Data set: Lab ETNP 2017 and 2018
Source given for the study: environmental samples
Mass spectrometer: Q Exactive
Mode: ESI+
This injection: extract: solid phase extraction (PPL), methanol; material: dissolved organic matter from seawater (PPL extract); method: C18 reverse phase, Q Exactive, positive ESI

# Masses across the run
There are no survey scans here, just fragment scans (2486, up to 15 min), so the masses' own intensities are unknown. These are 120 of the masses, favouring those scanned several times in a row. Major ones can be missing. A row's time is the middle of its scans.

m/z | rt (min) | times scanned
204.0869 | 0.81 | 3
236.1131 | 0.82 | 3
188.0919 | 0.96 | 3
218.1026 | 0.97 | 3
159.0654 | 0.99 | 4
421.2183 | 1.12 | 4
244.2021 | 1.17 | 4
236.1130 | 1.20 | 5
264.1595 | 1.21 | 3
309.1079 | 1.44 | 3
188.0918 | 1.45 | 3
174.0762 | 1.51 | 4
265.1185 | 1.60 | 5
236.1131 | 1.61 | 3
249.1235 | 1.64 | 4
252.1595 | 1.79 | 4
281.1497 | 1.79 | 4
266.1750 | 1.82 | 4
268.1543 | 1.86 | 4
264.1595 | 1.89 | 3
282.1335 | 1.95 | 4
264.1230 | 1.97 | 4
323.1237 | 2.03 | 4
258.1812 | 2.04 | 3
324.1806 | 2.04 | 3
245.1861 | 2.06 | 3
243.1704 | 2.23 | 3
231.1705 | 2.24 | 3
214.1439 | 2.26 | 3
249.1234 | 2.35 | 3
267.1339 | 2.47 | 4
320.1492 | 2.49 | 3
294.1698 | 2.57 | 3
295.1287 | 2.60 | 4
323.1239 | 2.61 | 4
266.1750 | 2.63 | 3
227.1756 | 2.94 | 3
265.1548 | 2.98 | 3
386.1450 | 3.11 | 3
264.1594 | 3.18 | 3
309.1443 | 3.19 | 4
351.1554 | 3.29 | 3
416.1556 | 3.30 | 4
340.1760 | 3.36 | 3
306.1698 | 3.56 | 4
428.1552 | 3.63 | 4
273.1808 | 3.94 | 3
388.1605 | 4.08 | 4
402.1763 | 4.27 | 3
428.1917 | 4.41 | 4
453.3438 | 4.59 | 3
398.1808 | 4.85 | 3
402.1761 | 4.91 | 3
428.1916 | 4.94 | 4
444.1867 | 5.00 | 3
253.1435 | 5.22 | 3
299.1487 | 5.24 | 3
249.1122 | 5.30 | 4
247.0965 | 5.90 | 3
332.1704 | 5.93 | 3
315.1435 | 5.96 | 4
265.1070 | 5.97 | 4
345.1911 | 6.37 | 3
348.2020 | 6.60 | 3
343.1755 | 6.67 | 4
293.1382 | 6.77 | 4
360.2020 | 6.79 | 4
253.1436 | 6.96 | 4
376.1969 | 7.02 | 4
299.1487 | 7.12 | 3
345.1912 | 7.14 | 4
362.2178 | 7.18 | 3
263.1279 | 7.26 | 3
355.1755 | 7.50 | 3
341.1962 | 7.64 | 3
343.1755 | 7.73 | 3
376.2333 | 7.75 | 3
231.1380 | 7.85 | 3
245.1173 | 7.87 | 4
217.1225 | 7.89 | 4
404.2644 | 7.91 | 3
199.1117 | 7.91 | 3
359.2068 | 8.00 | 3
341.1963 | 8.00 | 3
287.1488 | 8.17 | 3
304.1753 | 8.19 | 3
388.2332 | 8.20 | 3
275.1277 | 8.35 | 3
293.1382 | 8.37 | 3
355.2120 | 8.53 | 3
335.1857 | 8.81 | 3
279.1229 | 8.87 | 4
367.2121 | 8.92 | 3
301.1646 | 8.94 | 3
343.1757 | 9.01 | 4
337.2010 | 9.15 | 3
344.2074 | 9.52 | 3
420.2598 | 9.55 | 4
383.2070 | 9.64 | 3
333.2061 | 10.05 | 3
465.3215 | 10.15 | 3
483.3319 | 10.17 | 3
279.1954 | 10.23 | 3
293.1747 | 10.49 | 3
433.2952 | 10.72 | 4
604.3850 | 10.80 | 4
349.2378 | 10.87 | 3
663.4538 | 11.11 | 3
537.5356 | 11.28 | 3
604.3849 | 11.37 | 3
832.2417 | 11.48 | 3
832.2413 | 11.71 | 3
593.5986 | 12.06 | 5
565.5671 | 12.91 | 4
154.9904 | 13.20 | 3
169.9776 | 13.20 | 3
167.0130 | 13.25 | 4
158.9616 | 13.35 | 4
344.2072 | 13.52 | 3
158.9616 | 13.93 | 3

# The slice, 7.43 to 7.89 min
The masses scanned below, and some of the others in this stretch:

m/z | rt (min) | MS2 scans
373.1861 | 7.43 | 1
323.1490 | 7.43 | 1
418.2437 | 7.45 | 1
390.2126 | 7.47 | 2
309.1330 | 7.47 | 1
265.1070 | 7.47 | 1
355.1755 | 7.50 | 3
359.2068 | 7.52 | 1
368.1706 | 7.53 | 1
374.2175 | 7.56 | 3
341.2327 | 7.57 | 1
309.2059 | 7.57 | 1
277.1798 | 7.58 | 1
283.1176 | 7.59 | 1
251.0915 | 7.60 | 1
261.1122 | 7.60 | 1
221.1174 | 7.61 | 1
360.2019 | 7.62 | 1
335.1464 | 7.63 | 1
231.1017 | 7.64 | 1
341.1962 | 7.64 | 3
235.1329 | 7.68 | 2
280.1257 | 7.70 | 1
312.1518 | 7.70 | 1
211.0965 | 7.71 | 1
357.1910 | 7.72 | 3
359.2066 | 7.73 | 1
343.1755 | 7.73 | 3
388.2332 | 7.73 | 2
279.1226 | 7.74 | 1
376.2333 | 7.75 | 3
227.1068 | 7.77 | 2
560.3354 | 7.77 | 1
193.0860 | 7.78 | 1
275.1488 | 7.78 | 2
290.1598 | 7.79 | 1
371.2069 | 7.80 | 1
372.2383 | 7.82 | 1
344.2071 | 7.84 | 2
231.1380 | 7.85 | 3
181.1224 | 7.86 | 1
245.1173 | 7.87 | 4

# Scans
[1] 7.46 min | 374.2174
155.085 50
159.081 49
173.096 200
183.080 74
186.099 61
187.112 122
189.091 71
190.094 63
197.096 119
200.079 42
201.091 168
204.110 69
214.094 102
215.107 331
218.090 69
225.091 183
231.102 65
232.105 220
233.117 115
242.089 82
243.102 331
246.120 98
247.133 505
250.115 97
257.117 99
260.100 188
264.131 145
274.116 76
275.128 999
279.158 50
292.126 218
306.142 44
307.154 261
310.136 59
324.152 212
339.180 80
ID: Likely formula C18H28O7 ([M+NH4]+, ion C18H32NO7+). Estimated probability 0.98.
Annotated peaks: 155.085: C12H11+ | 159.081: C11H11O+ | 173.096: C12H13O+ | 183.080: C13H11O+ | 187.112: C13H15O+ | 189.091: C12H13O2+ | 197.096: C14H13O+ | 201.091: C13H13O2+ | 243.102: C15H15O3+ | 247.133: C15H19O3+ | 257.117: C16H17O3+ | 275.128: C16H19O4+ | 279.158: C16H23O4+ | 307.154: C17H23O5+ | 339.180: C18H27O6+ (loss of H2O + NH3)

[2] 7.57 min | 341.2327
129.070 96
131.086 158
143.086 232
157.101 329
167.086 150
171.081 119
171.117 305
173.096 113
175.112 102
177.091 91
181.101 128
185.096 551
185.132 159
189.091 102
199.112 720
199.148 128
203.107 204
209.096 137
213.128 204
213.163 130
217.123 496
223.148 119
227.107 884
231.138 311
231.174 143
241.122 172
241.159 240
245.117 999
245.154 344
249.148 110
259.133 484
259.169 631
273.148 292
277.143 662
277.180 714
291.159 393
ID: Fragments with one fitting formula: 131.086 C10H11+, 129.070 C10H9+. No formula scored well. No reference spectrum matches.

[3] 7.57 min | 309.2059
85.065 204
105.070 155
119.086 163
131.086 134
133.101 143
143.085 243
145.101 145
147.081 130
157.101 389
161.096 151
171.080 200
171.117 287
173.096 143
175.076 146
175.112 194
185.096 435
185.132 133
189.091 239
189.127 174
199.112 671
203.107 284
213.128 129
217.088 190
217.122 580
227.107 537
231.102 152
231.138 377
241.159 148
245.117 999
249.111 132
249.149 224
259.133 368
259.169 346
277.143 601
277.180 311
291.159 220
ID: Neutral losses: CH4O to 277.180. Fragments with one fitting formula: 133.101 C10H13+, 131.086 C10H11+, 119.086 C9H11+, 105.070 C8H9+, 85.065 C5H9O+. No formula scored well. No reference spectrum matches.

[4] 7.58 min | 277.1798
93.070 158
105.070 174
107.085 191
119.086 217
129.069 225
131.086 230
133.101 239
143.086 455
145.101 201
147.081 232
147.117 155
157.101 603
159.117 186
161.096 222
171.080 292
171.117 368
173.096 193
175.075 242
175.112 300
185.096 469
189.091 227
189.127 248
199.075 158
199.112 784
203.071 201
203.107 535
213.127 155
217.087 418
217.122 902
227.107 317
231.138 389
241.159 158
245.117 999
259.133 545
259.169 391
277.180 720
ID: Ion formula C17H25O3+; adduct and structure open. Estimated probability 1.00.
Annotated peaks: 93.070: C7H9+ | 105.070: C8H9+ | 107.085: C8H11+ | 119.086: C9H11+ | 129.069: C10H9+ | 131.086: C10H11+ | 133.101: C10H13+ | 143.086: C11H11+ | 147.081: C10H11O+ | 147.117: C11H15+ | 157.101: C12H13+ | 159.117: C12H15+ | 161.096: C11H13O+ | 171.117: C13H15+ | 173.096: C12H13O+ | 175.075: C11H11O2+ | 175.112: C12H15O+ | 189.091: C12H13O2+ (loss of C5H12O) | 189.127: C13H17O+ (loss of C4H8O2) | 199.112: C14H15O+ | 203.107: C13H15O2+ (loss of C4H10O) | 213.127: C15H17O+ | 217.122: C14H17O2+ (loss of C3H8O) | 231.138: C15H19O2+ (loss of C2H6O) | 241.159: C17H21O+ (loss of 2 H2O) | 259.169: C17H23O2+ (loss of H2O) | 277.180: C17H25O3+ (precursor)

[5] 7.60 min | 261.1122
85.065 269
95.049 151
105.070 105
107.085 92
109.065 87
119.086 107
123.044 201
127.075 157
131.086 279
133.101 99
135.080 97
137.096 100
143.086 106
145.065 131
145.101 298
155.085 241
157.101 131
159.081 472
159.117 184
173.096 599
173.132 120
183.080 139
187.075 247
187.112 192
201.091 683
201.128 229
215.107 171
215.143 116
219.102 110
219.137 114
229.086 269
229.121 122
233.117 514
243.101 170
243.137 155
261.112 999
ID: Ion formula C15H17O4+; adduct and structure open. Estimated probability 1.00.
Annotated peaks: 85.065: C5H9O+ | 95.049: C6H7O+ | 105.070: C8H9+ | 107.085: C8H11+ | 109.065: C7H9O+ | 119.086: C9H11+ | 123.044: C7H7O2+ | 127.075: C7H11O2+ | 131.086: C10H11+ | 133.101: C10H13+ | 135.080: C9H11O+ | 137.096: C9H13O+ | 143.086: C11H11+ | 145.065: C10H9O+ | 155.085: C12H11+ | 157.101: C12H13+ | 159.081: C11H11O+ | 159.117: C12H15+ | 173.096: C12H13O+ (loss of C3H4O3) | 173.132: C13H17+ (loss of C2O4) | 183.080: C13H11O+ (loss of C2H6O3) | 187.075: C12H11O2+ (loss of C3H6O2) | 187.112: C13H15O+ (loss of C2H2O3) | 201.091: C13H13O2+ (loss of C2H4O2) | 215.107: C14H15O2+ (loss of CH2O2) | 219.102: C13H15O3+ (loss of C2H2O) | 229.086: C14H13O3+ (loss of CH4O) | 233.117: C14H17O3+ (loss of CO) | 243.101: C15H15O3+ (loss of H2O) | 261.112: C15H17O4+ (precursor)

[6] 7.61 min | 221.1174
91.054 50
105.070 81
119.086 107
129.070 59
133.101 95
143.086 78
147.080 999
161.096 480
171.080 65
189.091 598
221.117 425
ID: Level 3: related to the [M+H-H2O]+ ion of Methyl jasmonate, CCC=CCC1C(=O)CCC1CC(=O)OC, with +O -H2 (+13.9793 Da). That gives C13H17O3+. Likely change: CH2 oxidized to a carbonyl. The formula is firmer than the structure.
Annotated peaks: 91.054: C7H7+ | 105.070: C8H9+ | 119.086: C9H11+ | 129.070: C10H9+ (loss of C3H8O3) | 133.101: C10H13+ (loss of C3H4O3) | 147.080: C10H11O+ (loss of C3H6O2) | 161.096: C11H13O+ (loss of C2H4O2) | 171.080: C12H11O+ | 189.091: C12H13O2+ (loss of CH4O) | 221.117: C13H17O3+ (precursor)

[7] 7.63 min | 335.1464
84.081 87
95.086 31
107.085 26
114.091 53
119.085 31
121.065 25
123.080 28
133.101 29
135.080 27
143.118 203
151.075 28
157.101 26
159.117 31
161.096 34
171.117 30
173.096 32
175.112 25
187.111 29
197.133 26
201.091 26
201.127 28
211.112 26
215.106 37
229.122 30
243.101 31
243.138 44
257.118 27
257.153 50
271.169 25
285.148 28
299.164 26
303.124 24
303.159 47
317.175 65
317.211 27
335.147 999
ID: Fragments with one fitting formula: 171.117 C13H15+, 159.117 C12H15+, 157.101 C12H13+, 143.118 C7H15N2O+, 135.080 C9H11O+, 133.101 C10H13+, 123.080 C8H11O+, 121.065 C8H9O+, 119.085 C9H11+, 114.091 C6H12NO+, 107.085 C8H11+, 95.086 C7H11+, 84.081 C5H10N+. Commonly read as 84.081 (lysine or pipecolate immonium), though other structures fit. No formula scored well. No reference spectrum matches.

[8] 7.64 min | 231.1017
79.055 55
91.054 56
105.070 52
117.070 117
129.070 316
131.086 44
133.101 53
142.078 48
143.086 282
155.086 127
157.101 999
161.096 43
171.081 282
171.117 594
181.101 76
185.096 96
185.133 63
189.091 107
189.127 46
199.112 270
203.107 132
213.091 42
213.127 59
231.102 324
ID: Ion formula C14H15O3+; adduct and structure open. Estimated probability 0.98.
Annotated peaks: 79.055: C6H7+ | 91.054: C7H7+ | 105.070: C8H9+ | 117.070: C9H9+ | 129.070: C10H9+ | 131.086: C10H11+ | 133.101: C10H13+ (loss of C4H2O3) | 143.086: C11H11+ (loss of C3H4O3) | 155.086: C12H11+ (loss of C2H4O3) | 157.101: C12H13+ (loss of C2H2O3) | 161.096: C11H13O+ (loss of C3H2O2) | 171.081: C12H11O+ (loss of C2H4O2) | 185.096: C13H13O+ (loss of CH2O2) | 189.091: C12H13O2+ (loss of C2H2O) | 203.107: C13H15O2+ (loss of CO) | 213.091: C14H13O2+ (loss of H2O) | 231.102: C14H15O3+ (precursor)

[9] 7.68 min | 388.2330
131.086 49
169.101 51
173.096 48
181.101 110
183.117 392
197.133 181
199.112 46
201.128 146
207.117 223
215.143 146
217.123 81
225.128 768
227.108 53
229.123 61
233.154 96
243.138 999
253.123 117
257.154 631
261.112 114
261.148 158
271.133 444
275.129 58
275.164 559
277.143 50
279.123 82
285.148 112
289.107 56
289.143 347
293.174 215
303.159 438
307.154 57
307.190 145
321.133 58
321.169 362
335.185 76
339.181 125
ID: Likely formula C19H30O7 ([M+NH4]+, ion C19H34NO7+). Estimated probability 0.99.
Annotated peaks: 131.086: C10H11+ | 169.101: C13H13+ | 173.096: C12H13O+ | 181.101: C14H13+ | 183.117: C14H15+ | 197.133: C15H17+ | 199.112: C14H15O+ | 201.128: C14H17O+ | 207.117: C16H15+ | 225.128: C16H17O+ | 243.138: C16H19O2+ | 257.154: C17H21O2+ | 261.148: C16H21O3+ | 271.133: C17H19O3+ | 275.164: C17H23O3+ | 277.143: C16H21O4+ | 285.148: C18H21O3+ | 289.143: C17H21O4+ | 293.174: C17H25O4+ | 303.159: C18H23O4+ | 307.154: C17H23O5+ | 307.190: C18H27O4+ | 321.169: C18H25O5+ | 335.185: C19H27O5+ (loss of 2 H2O + NH3) | 339.181: C18H27O6+

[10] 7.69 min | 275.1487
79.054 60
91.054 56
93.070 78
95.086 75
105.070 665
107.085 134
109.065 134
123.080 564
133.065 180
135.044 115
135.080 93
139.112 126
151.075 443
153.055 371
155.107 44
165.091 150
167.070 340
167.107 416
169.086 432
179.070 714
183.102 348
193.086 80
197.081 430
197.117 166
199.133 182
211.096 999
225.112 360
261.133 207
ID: Likely formula C13H22O6 ([M+H]+, ion C13H23O6+). Estimated probability 0.98.
Annotated peaks: 79.054: C6H7+ | 91.054: C7H7+ | 93.070: C7H9+ | 95.086: C7H11+ | 105.070: C8H9+ | 107.085: C8H11+ | 109.065: C7H9O+ | 123.080: C8H11O+ | 133.065: C9H9O+ | 135.044: C8H7O2+ | 135.080: C9H11O+ | 139.112: C9H15O+ | 151.075: C9H11O2+ | 155.107: C9H15O2+ | 165.091: C10H13O2+ | 167.107: C10H15O2+ | 169.086: C9H13O3+ | 179.070: C10H11O3+ | 183.102: C10H15O3+ (loss of C3H8O3) | 193.086: C11H13O3+ | 197.081: C10H13O4+ | 197.117: C11H17O3+ (loss of C2H6O3) | 199.133: C11H19O3+ (loss of C2H4O3) | 211.096: C11H15O4+ | 225.112: C12H17O4+ | 261.133: C12H21O6+ (loss of CH2)

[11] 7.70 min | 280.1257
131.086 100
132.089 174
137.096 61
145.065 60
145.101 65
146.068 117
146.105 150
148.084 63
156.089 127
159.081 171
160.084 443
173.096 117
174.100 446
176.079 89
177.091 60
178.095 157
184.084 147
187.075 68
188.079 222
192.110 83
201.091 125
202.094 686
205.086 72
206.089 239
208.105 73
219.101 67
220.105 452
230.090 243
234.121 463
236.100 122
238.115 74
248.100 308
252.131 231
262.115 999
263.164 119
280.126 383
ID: Tentative composition C15H19O5+. What was isolated is the M+1 isotope of that ion.

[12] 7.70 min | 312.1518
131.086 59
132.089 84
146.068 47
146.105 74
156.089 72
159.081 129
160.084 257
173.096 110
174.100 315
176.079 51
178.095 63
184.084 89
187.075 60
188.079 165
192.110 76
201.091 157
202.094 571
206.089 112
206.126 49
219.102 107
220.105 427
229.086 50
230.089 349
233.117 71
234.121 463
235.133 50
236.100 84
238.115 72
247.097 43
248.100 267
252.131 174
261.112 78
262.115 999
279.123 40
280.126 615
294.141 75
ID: Neutral losses: CH4O to 280.126, C2H4O2 to 252.131. Fragments with one fitting formula: 131.086 C10H11+. No formula scored well. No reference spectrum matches.

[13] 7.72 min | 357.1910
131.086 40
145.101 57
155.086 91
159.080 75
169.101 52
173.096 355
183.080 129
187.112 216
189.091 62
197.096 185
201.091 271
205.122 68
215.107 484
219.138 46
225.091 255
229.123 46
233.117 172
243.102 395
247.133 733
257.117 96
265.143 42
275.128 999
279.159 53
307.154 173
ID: Likely formula C18H28O7 ([M+H]+, ion C18H29O7+). Estimated probability 0.88.
Annotated peaks: 131.086: C10H11+ | 155.086: C12H11+ | 159.080: C11H11O+ | 169.101: C13H13+ | 173.096: C12H13O+ | 183.080: C13H11O+ | 187.112: C13H15O+ | 189.091: C12H13O2+ | 205.122: C13H17O2+ | 219.138: C14H19O2+ | 225.091: C15H13O2+ | 229.123: C15H17O2+ | 243.102: C15H15O3+ | 247.133: C15H19O3+ | 257.117: C16H17O3+ | 265.143: C15H21O4+ (loss of C3H8O3) | 275.128: C16H19O4+ | 279.159: C16H23O4+ (loss of C2H6O3) | 307.154: C17H23O5+

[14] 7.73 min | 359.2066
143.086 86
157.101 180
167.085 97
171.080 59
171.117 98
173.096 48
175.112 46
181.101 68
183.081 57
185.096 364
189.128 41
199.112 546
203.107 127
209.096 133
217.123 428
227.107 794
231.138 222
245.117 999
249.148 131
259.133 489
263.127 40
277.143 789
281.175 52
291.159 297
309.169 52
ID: Likely formula C18H30O7 ([M+H]+, ion C18H31O7+). Estimated probability 0.94.
Annotated peaks: 143.086: C11H11+ | 157.101: C12H13+ | 167.085: C13H11+ | 171.080: C12H11O+ | 171.117: C13H15+ | 173.096: C12H13O+ | 175.112: C12H15O+ | 181.101: C14H13+ | 183.081: C13H11O+ | 185.096: C13H13O+ | 189.128: C13H17O+ | 227.107: C15H15O2+ | 231.138: C15H19O2+ | 245.117: C15H17O3+ | 249.148: C15H21O3+ | 259.133: C16H19O3+ | 277.143: C16H21O4+ | 281.175: C16H25O4+ (loss of C2H6O3) | 291.159: C17H23O4+ | 309.169: C17H25O5+

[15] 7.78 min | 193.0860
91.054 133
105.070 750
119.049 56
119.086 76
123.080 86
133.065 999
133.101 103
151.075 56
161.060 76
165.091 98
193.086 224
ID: Ion formula C11H13O3+; adduct and structure open. Estimated probability 1.00.
Annotated peaks: 91.054: C7H7+ | 105.070: C8H9+ (loss of C3H4O3) | 119.049: C8H7O+ (loss of C3H6O2) | 119.086: C9H11+ (loss of C2H2O3) | 123.080: C8H11O+ (loss of C3H2O2) | 133.065: C9H9O+ (loss of C2H4O2) | 151.075: C9H11O2+ (loss of C2H2O) | 161.060: C10H9O2+ (loss of CH4O) | 165.091: C10H13O2+ (loss of CO) | 193.086: C11H13O3+ (precursor)

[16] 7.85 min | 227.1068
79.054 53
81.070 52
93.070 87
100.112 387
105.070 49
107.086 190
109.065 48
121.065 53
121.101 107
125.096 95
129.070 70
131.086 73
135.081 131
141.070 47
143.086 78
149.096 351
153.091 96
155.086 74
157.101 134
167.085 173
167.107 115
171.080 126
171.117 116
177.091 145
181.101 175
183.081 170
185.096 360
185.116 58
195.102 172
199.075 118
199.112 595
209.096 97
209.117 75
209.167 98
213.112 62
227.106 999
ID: Ion formula C15H15O2+; adduct and structure open. Estimated probability 1.00.
Annotated peaks: 79.054: C6H7+ | 81.070: C6H9+ | 93.070: C7H9+ | 105.070: C8H9+ | 107.086: C8H11+ | 109.065: C7H9O+ | 121.065: C8H9O+ | 129.070: C10H9+ (loss of C5H6O2) | 131.086: C10H11+ (loss of C5H4O2) | 135.081: C9H11O+ (loss of C6H4O) | 141.070: C11H9+ (loss of C4H6O2) | 143.086: C11H11+ (loss of C4H4O2) | 155.086: C12H11+ (loss of C3H4O2) | 157.101: C12H13+ (loss of C3H2O2) | 167.085: C13H11+ (loss of C2H4O2) | 171.080: C12H11O+ (loss of C3H4O) | 171.117: C13H15+ (loss of C2O2) | 177.091: C11H13O2+ (loss of C4H2) | 181.101: C14H13+ (loss of CH2O2) | 183.081: C13H11O+ (loss of C2H4O) | 185.096: C13H13O+ (loss of C2H2O) | 199.075: C13H11O2+ (loss of C2H4) | 199.112: C14H15O+ (loss of CO) | 209.096: C15H13O+ (loss of H2O) | 227.106: C15H15O2+ (precursor)

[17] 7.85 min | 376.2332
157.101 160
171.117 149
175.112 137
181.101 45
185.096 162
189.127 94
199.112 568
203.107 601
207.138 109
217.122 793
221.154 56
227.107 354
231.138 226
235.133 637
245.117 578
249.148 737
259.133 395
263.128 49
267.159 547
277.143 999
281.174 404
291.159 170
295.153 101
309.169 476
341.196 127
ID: Elutes with scan 14, and the two masses fit one molecule, C18H30O7, as [M+H]+ there and [M+NH4]+ here. That would make the ion C18H34NO7+.
Annotated peaks: 157.101: C12H13+ | 171.117: C13H15+ | 175.112: C12H15O+ | 181.101: C14H13+ | 185.096: C13H13O+ | 189.127: C13H17O+ | 199.112: C14H15O+ | 203.107: C13H15O2+ | 231.138: C15H19O2+ | 245.117: C15H17O3+ | 249.148: C15H21O3+ | 259.133: C16H19O3+ | 263.128: C15H19O4+ | 267.159: C15H23O4+ | 277.143: C16H21O4+ | 281.174: C16H25O4+ | 291.159: C17H23O4+ | 295.153: C16H23O5+ | 309.169: C17H25O5+ | 341.196: C18H29O6+ (loss of H2O + NH3)

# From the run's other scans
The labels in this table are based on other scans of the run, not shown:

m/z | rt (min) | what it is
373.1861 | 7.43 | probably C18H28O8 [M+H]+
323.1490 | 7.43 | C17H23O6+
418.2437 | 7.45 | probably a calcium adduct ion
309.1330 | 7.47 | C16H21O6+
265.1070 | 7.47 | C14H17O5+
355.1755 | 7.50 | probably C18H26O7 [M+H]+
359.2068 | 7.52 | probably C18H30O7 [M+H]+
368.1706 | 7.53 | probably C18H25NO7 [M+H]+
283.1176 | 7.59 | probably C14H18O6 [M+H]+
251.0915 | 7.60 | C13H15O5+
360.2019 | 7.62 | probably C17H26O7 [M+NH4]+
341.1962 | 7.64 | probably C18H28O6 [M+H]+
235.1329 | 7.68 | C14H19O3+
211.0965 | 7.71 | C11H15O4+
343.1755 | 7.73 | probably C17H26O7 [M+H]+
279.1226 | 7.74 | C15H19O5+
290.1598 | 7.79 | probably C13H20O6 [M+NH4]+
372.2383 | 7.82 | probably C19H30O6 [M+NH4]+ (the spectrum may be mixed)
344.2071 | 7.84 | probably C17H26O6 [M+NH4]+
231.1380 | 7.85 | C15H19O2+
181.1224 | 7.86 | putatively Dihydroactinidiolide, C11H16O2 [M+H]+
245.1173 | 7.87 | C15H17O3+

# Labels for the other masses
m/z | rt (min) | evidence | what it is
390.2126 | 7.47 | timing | probably [M+NH4]+ of the molecule that gives 373.1861 (C18H28O8)
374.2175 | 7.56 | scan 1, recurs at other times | probably C18H28O7 [M+NH4]+ (perhaps background, or a peak's tail)
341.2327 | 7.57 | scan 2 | unlabelled
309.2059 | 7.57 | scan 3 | unlabelled
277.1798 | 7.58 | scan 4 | C17H25O3+
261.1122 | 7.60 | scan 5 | C15H17O4+
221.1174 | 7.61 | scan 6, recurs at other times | C13H17O3+ (perhaps background, or a peak's tail)
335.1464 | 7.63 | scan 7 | unlabelled
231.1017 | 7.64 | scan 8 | C14H15O3+
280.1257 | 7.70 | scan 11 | perhaps an isotope peak of C15H19O5+
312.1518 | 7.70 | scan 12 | unlabelled
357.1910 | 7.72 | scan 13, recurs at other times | probably C18H28O7 [M+H]+ (perhaps background, or a peak's tail)
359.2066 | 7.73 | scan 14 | probably C18H30O7 [M+H]+
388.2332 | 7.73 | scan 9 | probably C19H30O7 [M+NH4]+
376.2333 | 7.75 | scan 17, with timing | probably [M+NH4]+ of the molecule that gives 359.2066 (C18H30O7)
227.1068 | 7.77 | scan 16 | C15H15O2+
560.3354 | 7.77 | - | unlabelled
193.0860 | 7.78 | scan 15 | C11H13O3+
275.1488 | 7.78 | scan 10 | probably C13H22O6 [M+H]+
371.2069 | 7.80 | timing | probably [M+H]+ of the molecule that gives 388.2332 (C19H30O7)

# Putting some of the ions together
- At 7.43 min, 2 masses probably come from one molecule, C18H28O8: 373.1861 [M+H]+ and 390.2126 [M+NH4]+.
- At 7.73 min, 2 masses probably come from one molecule, C18H30O7: 359.2066 [M+H]+ and 376.2333 [M+NH4]+.
- At 7.73 min, 2 masses probably come from one molecule, C19H30O7: 388.2332 [M+NH4]+ and 371.2069 [M+H]+.